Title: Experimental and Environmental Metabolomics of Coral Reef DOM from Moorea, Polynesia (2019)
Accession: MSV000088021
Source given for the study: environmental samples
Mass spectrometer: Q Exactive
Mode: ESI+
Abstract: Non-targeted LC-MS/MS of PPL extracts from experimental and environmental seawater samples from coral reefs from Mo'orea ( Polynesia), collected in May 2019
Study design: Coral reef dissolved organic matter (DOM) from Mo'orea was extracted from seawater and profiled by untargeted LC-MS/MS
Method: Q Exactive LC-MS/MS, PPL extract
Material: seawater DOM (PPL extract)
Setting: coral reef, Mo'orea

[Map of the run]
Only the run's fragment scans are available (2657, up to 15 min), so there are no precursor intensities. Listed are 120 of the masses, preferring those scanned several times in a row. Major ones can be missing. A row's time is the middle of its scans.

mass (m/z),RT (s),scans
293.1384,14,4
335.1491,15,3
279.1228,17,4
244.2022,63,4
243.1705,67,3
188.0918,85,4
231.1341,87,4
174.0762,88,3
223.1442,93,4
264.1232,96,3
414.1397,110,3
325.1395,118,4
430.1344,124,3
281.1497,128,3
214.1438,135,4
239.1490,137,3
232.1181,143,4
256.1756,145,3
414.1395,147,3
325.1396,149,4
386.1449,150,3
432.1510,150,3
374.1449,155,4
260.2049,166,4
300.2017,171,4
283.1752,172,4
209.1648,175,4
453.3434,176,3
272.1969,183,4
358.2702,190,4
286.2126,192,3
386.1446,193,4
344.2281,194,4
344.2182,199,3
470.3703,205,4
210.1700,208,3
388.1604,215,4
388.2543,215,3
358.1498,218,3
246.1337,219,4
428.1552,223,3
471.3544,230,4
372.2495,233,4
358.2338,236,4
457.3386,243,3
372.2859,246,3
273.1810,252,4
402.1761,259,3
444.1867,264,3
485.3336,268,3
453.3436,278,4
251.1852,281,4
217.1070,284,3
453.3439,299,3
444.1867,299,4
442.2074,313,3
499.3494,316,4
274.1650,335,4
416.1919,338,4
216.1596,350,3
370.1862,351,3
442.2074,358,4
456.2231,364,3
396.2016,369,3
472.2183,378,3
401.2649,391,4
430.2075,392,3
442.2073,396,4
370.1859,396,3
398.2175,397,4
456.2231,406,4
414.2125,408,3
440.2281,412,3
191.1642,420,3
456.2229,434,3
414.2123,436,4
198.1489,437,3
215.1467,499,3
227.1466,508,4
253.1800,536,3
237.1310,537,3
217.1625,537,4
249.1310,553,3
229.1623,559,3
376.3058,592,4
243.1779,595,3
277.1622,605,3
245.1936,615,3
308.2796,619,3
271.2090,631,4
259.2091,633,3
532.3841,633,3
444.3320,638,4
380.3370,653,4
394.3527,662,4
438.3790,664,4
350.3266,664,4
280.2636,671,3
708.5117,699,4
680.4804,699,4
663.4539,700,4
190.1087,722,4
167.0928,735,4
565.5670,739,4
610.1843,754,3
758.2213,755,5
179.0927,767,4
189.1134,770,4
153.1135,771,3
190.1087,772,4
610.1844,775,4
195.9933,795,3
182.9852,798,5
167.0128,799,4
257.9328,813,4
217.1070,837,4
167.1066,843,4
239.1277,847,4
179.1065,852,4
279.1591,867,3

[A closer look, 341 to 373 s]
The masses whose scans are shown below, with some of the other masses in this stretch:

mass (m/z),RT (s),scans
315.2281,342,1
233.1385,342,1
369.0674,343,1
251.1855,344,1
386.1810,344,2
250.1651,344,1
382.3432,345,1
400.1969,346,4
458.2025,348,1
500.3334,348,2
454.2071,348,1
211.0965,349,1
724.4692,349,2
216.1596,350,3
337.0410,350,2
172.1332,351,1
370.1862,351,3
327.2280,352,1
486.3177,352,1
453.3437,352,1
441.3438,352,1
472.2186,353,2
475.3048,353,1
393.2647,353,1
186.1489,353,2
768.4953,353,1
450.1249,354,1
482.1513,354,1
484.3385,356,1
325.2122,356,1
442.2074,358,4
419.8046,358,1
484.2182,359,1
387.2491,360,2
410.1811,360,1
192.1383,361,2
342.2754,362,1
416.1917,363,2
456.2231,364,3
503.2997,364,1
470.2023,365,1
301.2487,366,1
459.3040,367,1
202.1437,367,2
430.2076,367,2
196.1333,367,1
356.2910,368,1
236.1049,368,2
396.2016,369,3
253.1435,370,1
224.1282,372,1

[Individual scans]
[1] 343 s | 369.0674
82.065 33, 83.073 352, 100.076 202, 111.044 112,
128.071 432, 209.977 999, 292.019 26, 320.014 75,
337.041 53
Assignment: Tentative formulas, best first: C16H18ClN2O4S+ 0.52. The first would be C16H17ClN2O4S as [M+H]+. If C16H18ClN2O4S+: assigned ions: 337.041 C15H14ClN2O3S+, 320.014 C15H11ClNO3S+, 209.977 C9H5ClNOS+, 128.071 C6H10NO2+, 111.044 C6H7O2+, 100.076 C5H10NO+.

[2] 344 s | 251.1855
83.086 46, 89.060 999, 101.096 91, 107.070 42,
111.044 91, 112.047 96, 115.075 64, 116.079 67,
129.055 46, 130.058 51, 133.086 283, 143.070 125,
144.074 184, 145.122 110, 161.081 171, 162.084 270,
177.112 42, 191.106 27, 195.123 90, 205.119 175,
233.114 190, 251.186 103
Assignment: Tentatively Tetraethyleneglycol monobutyl ether, CCCCOCCOCCOCCOCCO (C12H26O5, [M+H]+).
Peak formulas, by exact mass:
83.086 C6H11+
89.060 C4H9O2+
101.096 C6H13O+
107.070 C4H11O3+
111.044 C6H7O2+
115.075 C6H11O2+
129.055 C6H9O3+
133.086 C6H13O3+
145.122 C8H17O2+
177.112 C8H17O4+ (C4H10O lost)
195.123 C8H19O5+ (C4H8 lost)
251.186 precursor
Chance of each structure for C12H26O5 [M+H]+:
Tetraethyleneglycol monobutyl ether, CCCCOCCOCCOCCOCCO (0.52)
not listed (0.48)

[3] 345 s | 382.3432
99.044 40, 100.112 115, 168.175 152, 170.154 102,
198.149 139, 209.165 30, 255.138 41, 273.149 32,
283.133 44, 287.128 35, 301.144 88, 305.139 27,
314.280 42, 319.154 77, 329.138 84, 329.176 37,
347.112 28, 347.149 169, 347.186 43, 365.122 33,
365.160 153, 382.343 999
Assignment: Tentative composition C22H44N3O2+. A better scan would help confirm this.

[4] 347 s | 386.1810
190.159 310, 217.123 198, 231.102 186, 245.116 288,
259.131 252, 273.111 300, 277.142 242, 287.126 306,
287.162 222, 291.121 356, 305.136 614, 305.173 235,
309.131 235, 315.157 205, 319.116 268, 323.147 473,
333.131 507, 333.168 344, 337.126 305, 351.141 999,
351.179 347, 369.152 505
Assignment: Composition C18H28NO8+; not identified further. A better scan would help confirm this.

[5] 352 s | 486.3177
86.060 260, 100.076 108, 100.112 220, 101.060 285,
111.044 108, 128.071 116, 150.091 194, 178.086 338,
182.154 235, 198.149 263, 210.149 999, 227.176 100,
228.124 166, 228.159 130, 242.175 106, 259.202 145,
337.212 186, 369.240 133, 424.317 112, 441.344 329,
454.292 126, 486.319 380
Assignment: C24H44N3O7+; most likely C24H43N3O7 as [M+H]+. No structure assigned.
Peak formulas, by exact mass:
86.060 C4H8NO+
100.076 C5H10NO+
100.112 C6H14N+
101.060 C5H9O2+
111.044 C6H7O2+
128.071 C6H10NO2+
150.091 C9H12NO+
178.086 C10H12NO2+
182.154 C11H20NO+
198.149 C11H20NO2+
210.149 C12H20NO2+
227.176 C12H23N2O2+
228.124 C11H18NO4+
228.159 C12H22NO3+
242.175 C13H24NO3+
259.202 C13H27N2O3+
337.212 C18H29N2O4+
369.240 C19H33N2O5+
424.317 C23H42N3O4+ (CH2O3 lost)
454.292 C23H40N3O6+ (CH4O lost)
486.319 precursor

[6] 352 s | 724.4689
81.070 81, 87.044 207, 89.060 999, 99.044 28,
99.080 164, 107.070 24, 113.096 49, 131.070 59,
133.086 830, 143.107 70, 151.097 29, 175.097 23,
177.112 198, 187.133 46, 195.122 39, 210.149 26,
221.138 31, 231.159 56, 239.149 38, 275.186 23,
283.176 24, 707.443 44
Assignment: Tentative composition C32H70NO16+.
Peak formulas, by exact mass:
81.070 C6H9+
87.044 C4H7O2+
89.060 C4H9O2+
99.080 C6H11O+
113.096 C7H13O+
131.070 C6H11O3+
133.086 C6H13O3+
143.107 C8H15O2+
177.112 C8H17O4+
187.133 C10H19O3+
231.159 C12H23O4+
707.443 C32H67O16+ (NH3 lost)
Chance of each structure for C32H66O16 [M+NH4]+:
OCCOCCOCCOCCOCCOCCOCCOCCCCOCCOCCOCCOCCOCCOCCOCCO (in silico) (0.11)
CCOCCOCCOCCOCCOCCOCCOCCOCCOCCOCCOCCOCCOCCOCCOCCO (0.04)
not listed (0.85)

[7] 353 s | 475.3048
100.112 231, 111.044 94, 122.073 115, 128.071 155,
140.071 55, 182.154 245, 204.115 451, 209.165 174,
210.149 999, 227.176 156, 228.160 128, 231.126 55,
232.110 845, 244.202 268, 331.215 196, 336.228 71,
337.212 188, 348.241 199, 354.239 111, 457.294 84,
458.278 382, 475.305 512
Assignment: Tentative formulas, best first: C27H40N4NaO2+ 0.41. Precursor loses NH3 to 458.278. Fragments with one fitting formula: 140.071 C7H10NO2+, 128.071 C6H10NO2+, 111.044 C6H7O2+, 100.112 C6H14N+.

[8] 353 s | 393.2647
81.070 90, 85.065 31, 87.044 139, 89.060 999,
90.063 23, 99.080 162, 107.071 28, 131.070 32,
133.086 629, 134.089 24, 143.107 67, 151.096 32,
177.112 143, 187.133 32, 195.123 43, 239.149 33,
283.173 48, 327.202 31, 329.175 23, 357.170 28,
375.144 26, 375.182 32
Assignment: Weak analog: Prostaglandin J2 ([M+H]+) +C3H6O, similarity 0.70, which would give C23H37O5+. Tentative formulas, best first: C23H37O5+ 0.32. Fragments with one fitting formula: 143.107 C8H15O2+, 133.086 C6H13O3+, 99.080 C6H11O+, 89.060 C4H9O2+, 87.044 C4H7O2+, 81.070 C6H9+. Commonly read as 133.086 (polyethylene glycol unit), 89.060 (polyethylene glycol unit), though other structures fit.

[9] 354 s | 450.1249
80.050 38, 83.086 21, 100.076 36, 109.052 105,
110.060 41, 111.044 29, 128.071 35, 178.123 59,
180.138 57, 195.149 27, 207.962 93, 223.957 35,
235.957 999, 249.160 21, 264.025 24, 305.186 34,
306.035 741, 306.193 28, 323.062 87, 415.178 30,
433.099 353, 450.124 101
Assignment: Tentative formulas, best first: C21H25ClN3O4S+ 0.64. If C21H25ClN3O4S+: fragment formulas: 433.099 C21H22ClN2O4S+, 323.062 C15H16ClN2O2S+, 306.035 C15H13ClNO2S+, 180.138 C11H18NO+, 178.123 C11H16NO+, 110.060 C6H8NO+, 109.052 C3H10ClN2+. Precursor loses NH3 to 433.099.

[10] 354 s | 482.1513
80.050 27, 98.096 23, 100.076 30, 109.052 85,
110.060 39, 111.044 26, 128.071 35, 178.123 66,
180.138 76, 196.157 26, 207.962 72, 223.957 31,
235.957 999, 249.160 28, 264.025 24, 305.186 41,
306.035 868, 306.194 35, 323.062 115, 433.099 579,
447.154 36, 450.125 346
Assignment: Tentative formulas, best first: C22H29ClN3O5S+ 0.11. Precursor loses CH4O to 450.125.

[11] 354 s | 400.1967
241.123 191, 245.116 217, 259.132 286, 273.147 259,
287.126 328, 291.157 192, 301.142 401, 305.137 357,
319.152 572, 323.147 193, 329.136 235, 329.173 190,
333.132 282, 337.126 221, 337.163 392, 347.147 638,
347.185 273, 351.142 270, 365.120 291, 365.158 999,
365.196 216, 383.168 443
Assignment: Composition C19H30NO8+; not identified further. A better scan would help confirm this.

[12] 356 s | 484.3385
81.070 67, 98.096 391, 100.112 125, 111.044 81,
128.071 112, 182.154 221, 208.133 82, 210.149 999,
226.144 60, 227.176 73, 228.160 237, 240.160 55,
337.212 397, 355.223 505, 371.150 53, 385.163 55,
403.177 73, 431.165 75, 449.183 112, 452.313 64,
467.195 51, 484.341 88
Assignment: Tentative composition C25H46N3O6+.
Peak formulas, by exact mass:
81.070 C6H9+
98.096 C6H12N+
100.112 C6H14N+
111.044 C6H7O2+
128.071 C6H10NO2+
182.154 C11H20NO+
208.133 C12H18NO2+
210.149 C12H20NO2+
226.144 C12H20NO3+
227.176 C12H23N2O2+
228.160 C12H22NO3+
240.160 C13H22NO3+
337.212 C18H29N2O4+
355.223 C18H31N2O5+
452.313 C24H42N3O5+ (CH4O lost)
484.341 precursor

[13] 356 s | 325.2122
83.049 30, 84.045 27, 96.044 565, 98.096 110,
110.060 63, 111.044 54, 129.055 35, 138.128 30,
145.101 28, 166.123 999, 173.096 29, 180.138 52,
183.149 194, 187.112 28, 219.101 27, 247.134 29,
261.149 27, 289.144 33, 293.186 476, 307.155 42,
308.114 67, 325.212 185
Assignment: C17H29N2O4+; most likely C17H28N2O4 as [M+H]+. No structure assigned.
Peak formulas, by exact mass:
96.044 C5H6NO+
98.096 C6H12N+
110.060 C6H8NO+
111.044 C6H7O2+
166.123 C10H16NO+
180.138 C11H18NO+
183.149 C10H19N2O+
293.186 C16H25N2O3+ (CH4O lost)
325.212 precursor

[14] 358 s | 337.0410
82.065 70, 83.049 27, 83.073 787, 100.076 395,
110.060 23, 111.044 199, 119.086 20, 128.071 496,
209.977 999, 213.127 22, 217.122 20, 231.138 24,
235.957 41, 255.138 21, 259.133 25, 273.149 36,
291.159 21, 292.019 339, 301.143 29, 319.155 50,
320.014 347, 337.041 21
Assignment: Tentative formulas, best first: C15H14ClN2O3S+ 0.64; C8H15N2NaO9P+ 0.20. The first would be C15H13ClN2O3S as [M+H]+. If C15H14ClN2O3S+: fragment formulas: 320.014 C15H11ClNO3S+, 292.019 C14H11ClNO2S+, 209.977 C9H5ClNOS+, 128.071 C6H10NO2+, 111.044 C6H7O2+, 100.076 C5H10NO+, 82.065 C5H8N+. Precursor loses NH3 to 320.014, CH3NO to 292.019.

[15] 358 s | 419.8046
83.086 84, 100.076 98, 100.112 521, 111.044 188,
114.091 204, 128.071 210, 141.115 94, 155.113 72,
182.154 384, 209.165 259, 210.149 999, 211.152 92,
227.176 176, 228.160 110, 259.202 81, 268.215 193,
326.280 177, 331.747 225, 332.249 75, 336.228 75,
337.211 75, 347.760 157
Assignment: Fragments with one fitting formula: 128.071 C6H10NO2+, 114.091 C6H12NO+, 111.044 C6H7O2+, 100.112 C6H14N+, 100.076 C5H10NO+, 83.086 C6H11+.

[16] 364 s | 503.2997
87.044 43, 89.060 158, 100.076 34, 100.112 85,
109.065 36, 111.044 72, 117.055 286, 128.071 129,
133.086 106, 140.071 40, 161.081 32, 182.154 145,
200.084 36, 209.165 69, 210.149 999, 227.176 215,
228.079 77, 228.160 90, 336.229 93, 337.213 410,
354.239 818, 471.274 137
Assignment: Tentative composition C29H43O7+. This spectrum alone may not be enough to confirm it. Much of the strong signal is not assigned to this ion.

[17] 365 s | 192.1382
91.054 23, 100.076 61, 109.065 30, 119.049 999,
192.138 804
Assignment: Composition C12H18NO+; not identified further.
Peak formulas, by exact mass:
100.076 C5H10NO+ (C7H8 lost)
119.049 C8H7O+ (C4H11N lost)
192.138 precursor

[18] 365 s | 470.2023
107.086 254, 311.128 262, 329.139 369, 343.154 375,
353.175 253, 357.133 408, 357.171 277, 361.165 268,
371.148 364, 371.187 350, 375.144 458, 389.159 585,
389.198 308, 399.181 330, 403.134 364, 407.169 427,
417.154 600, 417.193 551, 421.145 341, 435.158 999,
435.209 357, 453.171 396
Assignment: C22H32NO10+; most likely C22H28O10 as [M+NH4]+. No structure assigned.
Peak formulas, by exact mass:
107.086 C8H11+
311.128 C19H19O4+
329.139 C19H21O5+
343.154 C20H23O5+
357.133 C20H21O6+
361.165 C20H25O6+
371.148 C21H23O6+
375.144 C20H23O7+
389.159 C21H25O7+
407.169 C21H27O8+ (CH5NO2 lost)
417.154 C22H25O8+ (2 H2O + NH3 lost)

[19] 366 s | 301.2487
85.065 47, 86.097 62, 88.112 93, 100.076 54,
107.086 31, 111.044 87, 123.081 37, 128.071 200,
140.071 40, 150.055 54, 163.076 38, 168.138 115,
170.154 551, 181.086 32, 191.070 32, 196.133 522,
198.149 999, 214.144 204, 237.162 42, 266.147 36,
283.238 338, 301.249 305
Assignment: C16H33N2O3+; most likely C16H32N2O3 as [M+H]+. No structure assigned.
Peak formulas, by exact mass:
85.065 C5H9O+
86.097 C5H12N+
88.112 C5H14N+
100.076 C5H10NO+
111.044 C6H7O2+
128.071 C6H10NO2+
168.138 C10H18NO+
170.154 C10H20NO+
198.149 C11H20NO2+
214.144 C11H20NO3+ (C5H13N lost)
283.238 C16H31N2O2+ (H2O lost)
301.249 precursor

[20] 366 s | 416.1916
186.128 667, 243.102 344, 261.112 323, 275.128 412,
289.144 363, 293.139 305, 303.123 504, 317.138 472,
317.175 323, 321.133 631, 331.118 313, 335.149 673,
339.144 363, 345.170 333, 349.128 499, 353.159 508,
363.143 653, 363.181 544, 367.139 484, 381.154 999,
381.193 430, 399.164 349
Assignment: Composition C19H30NO9+; not identified further.
Peak formulas, by exact mass:
186.128 C13H16N+
275.128 C16H19O4+
289.144 C17H21O4+
293.139 C16H21O5+
303.123 C17H19O5+
317.138 C18H21O5+
321.133 C17H21O6+
331.118 C18H19O6+
335.149 C18H23O6+
339.144 C17H23O7+ (C2H7NO2 lost)
349.128 C18H21O7+
353.159 C18H25O7+ (CH5NO2 lost)
363.143 C19H23O7+ (2 H2O + NH3 lost)
367.139 C18H23O8+
381.154 C19H25O8+ (H2O + NH3 lost)
399.164 C19H27O9+ (NH3 lost)

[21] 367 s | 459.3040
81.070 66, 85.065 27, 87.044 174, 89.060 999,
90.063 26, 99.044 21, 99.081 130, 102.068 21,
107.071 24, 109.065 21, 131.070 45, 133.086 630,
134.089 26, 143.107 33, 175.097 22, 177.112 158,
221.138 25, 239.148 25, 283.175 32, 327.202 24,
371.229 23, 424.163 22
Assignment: Fragments with one fitting formula: 133.086 C6H13O3+, 99.081 C6H11O+, 89.060 C4H9O2+, 87.044 C4H7O2+, 81.070 C6H9+. Commonly read as 133.086 (polyethylene glycol unit), 89.060 (polyethylene glycol unit), though other structures fit.

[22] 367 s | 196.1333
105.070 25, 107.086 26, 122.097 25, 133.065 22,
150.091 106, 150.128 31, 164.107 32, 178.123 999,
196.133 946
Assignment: Composition C11H18NO2+; not identified further.
Peak formulas, by exact mass:
150.091 C9H12NO+ (C2H6O lost)
178.123 C11H16NO+ (H2O lost)
196.133 precursor

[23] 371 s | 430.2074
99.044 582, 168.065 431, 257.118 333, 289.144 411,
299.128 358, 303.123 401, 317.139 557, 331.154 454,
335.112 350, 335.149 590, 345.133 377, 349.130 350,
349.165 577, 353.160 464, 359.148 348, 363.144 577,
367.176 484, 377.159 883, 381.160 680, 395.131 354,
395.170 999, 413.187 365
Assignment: Composition C20H32NO9+; not identified further.
Peak formulas, by exact mass:
99.044 C5H7O2+
168.065 C8H10NO3+
289.144 C17H21O4+
299.128 C18H19O4+
303.123 C17H19O5+
317.139 C18H21O5+
331.154 C19H23O5+
335.112 C17H19O7+
335.149 C18H23O6+
345.133 C19H21O6+
349.165 C19H25O6+
353.160 C18H25O7+ (C2H7NO2 lost)
359.148 C20H23O6+
363.144 C19H23O7+
367.176 C19H27O7+ (CH5NO2 lost)
377.159 C20H25O7+ (2 H2O + NH3 lost)
395.170 C20H27O8+ (H2O + NH3 lost)

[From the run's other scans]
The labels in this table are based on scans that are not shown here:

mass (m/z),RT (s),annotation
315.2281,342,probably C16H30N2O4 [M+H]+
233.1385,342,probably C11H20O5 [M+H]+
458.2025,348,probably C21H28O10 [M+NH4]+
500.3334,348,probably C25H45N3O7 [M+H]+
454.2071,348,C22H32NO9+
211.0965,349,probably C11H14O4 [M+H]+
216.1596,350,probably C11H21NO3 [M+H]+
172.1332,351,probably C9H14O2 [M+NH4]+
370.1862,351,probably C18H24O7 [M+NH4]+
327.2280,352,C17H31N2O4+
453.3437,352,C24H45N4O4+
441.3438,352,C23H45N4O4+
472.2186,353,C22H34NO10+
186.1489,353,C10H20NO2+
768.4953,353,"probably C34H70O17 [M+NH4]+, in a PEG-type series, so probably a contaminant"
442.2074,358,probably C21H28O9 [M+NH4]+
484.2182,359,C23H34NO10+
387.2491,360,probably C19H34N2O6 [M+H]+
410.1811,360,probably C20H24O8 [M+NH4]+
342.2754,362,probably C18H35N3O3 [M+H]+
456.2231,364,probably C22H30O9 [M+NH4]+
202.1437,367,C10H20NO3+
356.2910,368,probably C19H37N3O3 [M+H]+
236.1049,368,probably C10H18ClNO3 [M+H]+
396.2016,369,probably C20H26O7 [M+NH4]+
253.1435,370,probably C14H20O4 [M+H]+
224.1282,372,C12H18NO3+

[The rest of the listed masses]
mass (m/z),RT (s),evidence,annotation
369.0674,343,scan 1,unlabelled
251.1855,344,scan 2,"tentatively Tetraethyleneglycol monobutyl ether, C12H26O5 [M+H]+, usually a lab contaminant"
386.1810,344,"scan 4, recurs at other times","probably C18H28NO8+ (perhaps background, or a peak's tail)"
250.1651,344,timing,probably [M+NH4]+ of the molecule that gives 233.1385 (C11H20O5)
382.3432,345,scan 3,tentatively C22H44N3O2+
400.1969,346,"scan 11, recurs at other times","probably C19H30NO8+ (perhaps background, or a peak's tail)"
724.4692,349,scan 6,"tentatively C32H70NO16+, in a PEG-type series, so probably a contaminant"
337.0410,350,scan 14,unlabelled
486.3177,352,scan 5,probably C24H43N3O7 [M+H]+
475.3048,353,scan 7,unlabelled
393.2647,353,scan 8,unlabelled
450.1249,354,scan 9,unlabelled
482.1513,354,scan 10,unlabelled
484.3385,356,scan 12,tentatively C25H46N3O6+
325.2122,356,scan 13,probably C17H28N2O4 [M+H]+
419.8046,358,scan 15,unlabelled
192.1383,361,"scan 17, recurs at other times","C12H18NO+ (perhaps background, or a peak's tail)"
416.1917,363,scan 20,C19H30NO9+
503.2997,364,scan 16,tentatively C29H43O7+ (the spectrum may be mixed)
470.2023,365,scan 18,probably C22H28O10 [M+NH4]+
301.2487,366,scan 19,probably C16H32N2O3 [M+H]+
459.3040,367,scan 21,unlabelled
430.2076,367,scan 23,C20H32NO9+
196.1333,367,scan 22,C11H18NO2+

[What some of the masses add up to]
- At 342 s, 2 masses probably come from one molecule, C11H20O5: 233.1385 [M+H]+ and 250.1651 [M+NH4]+.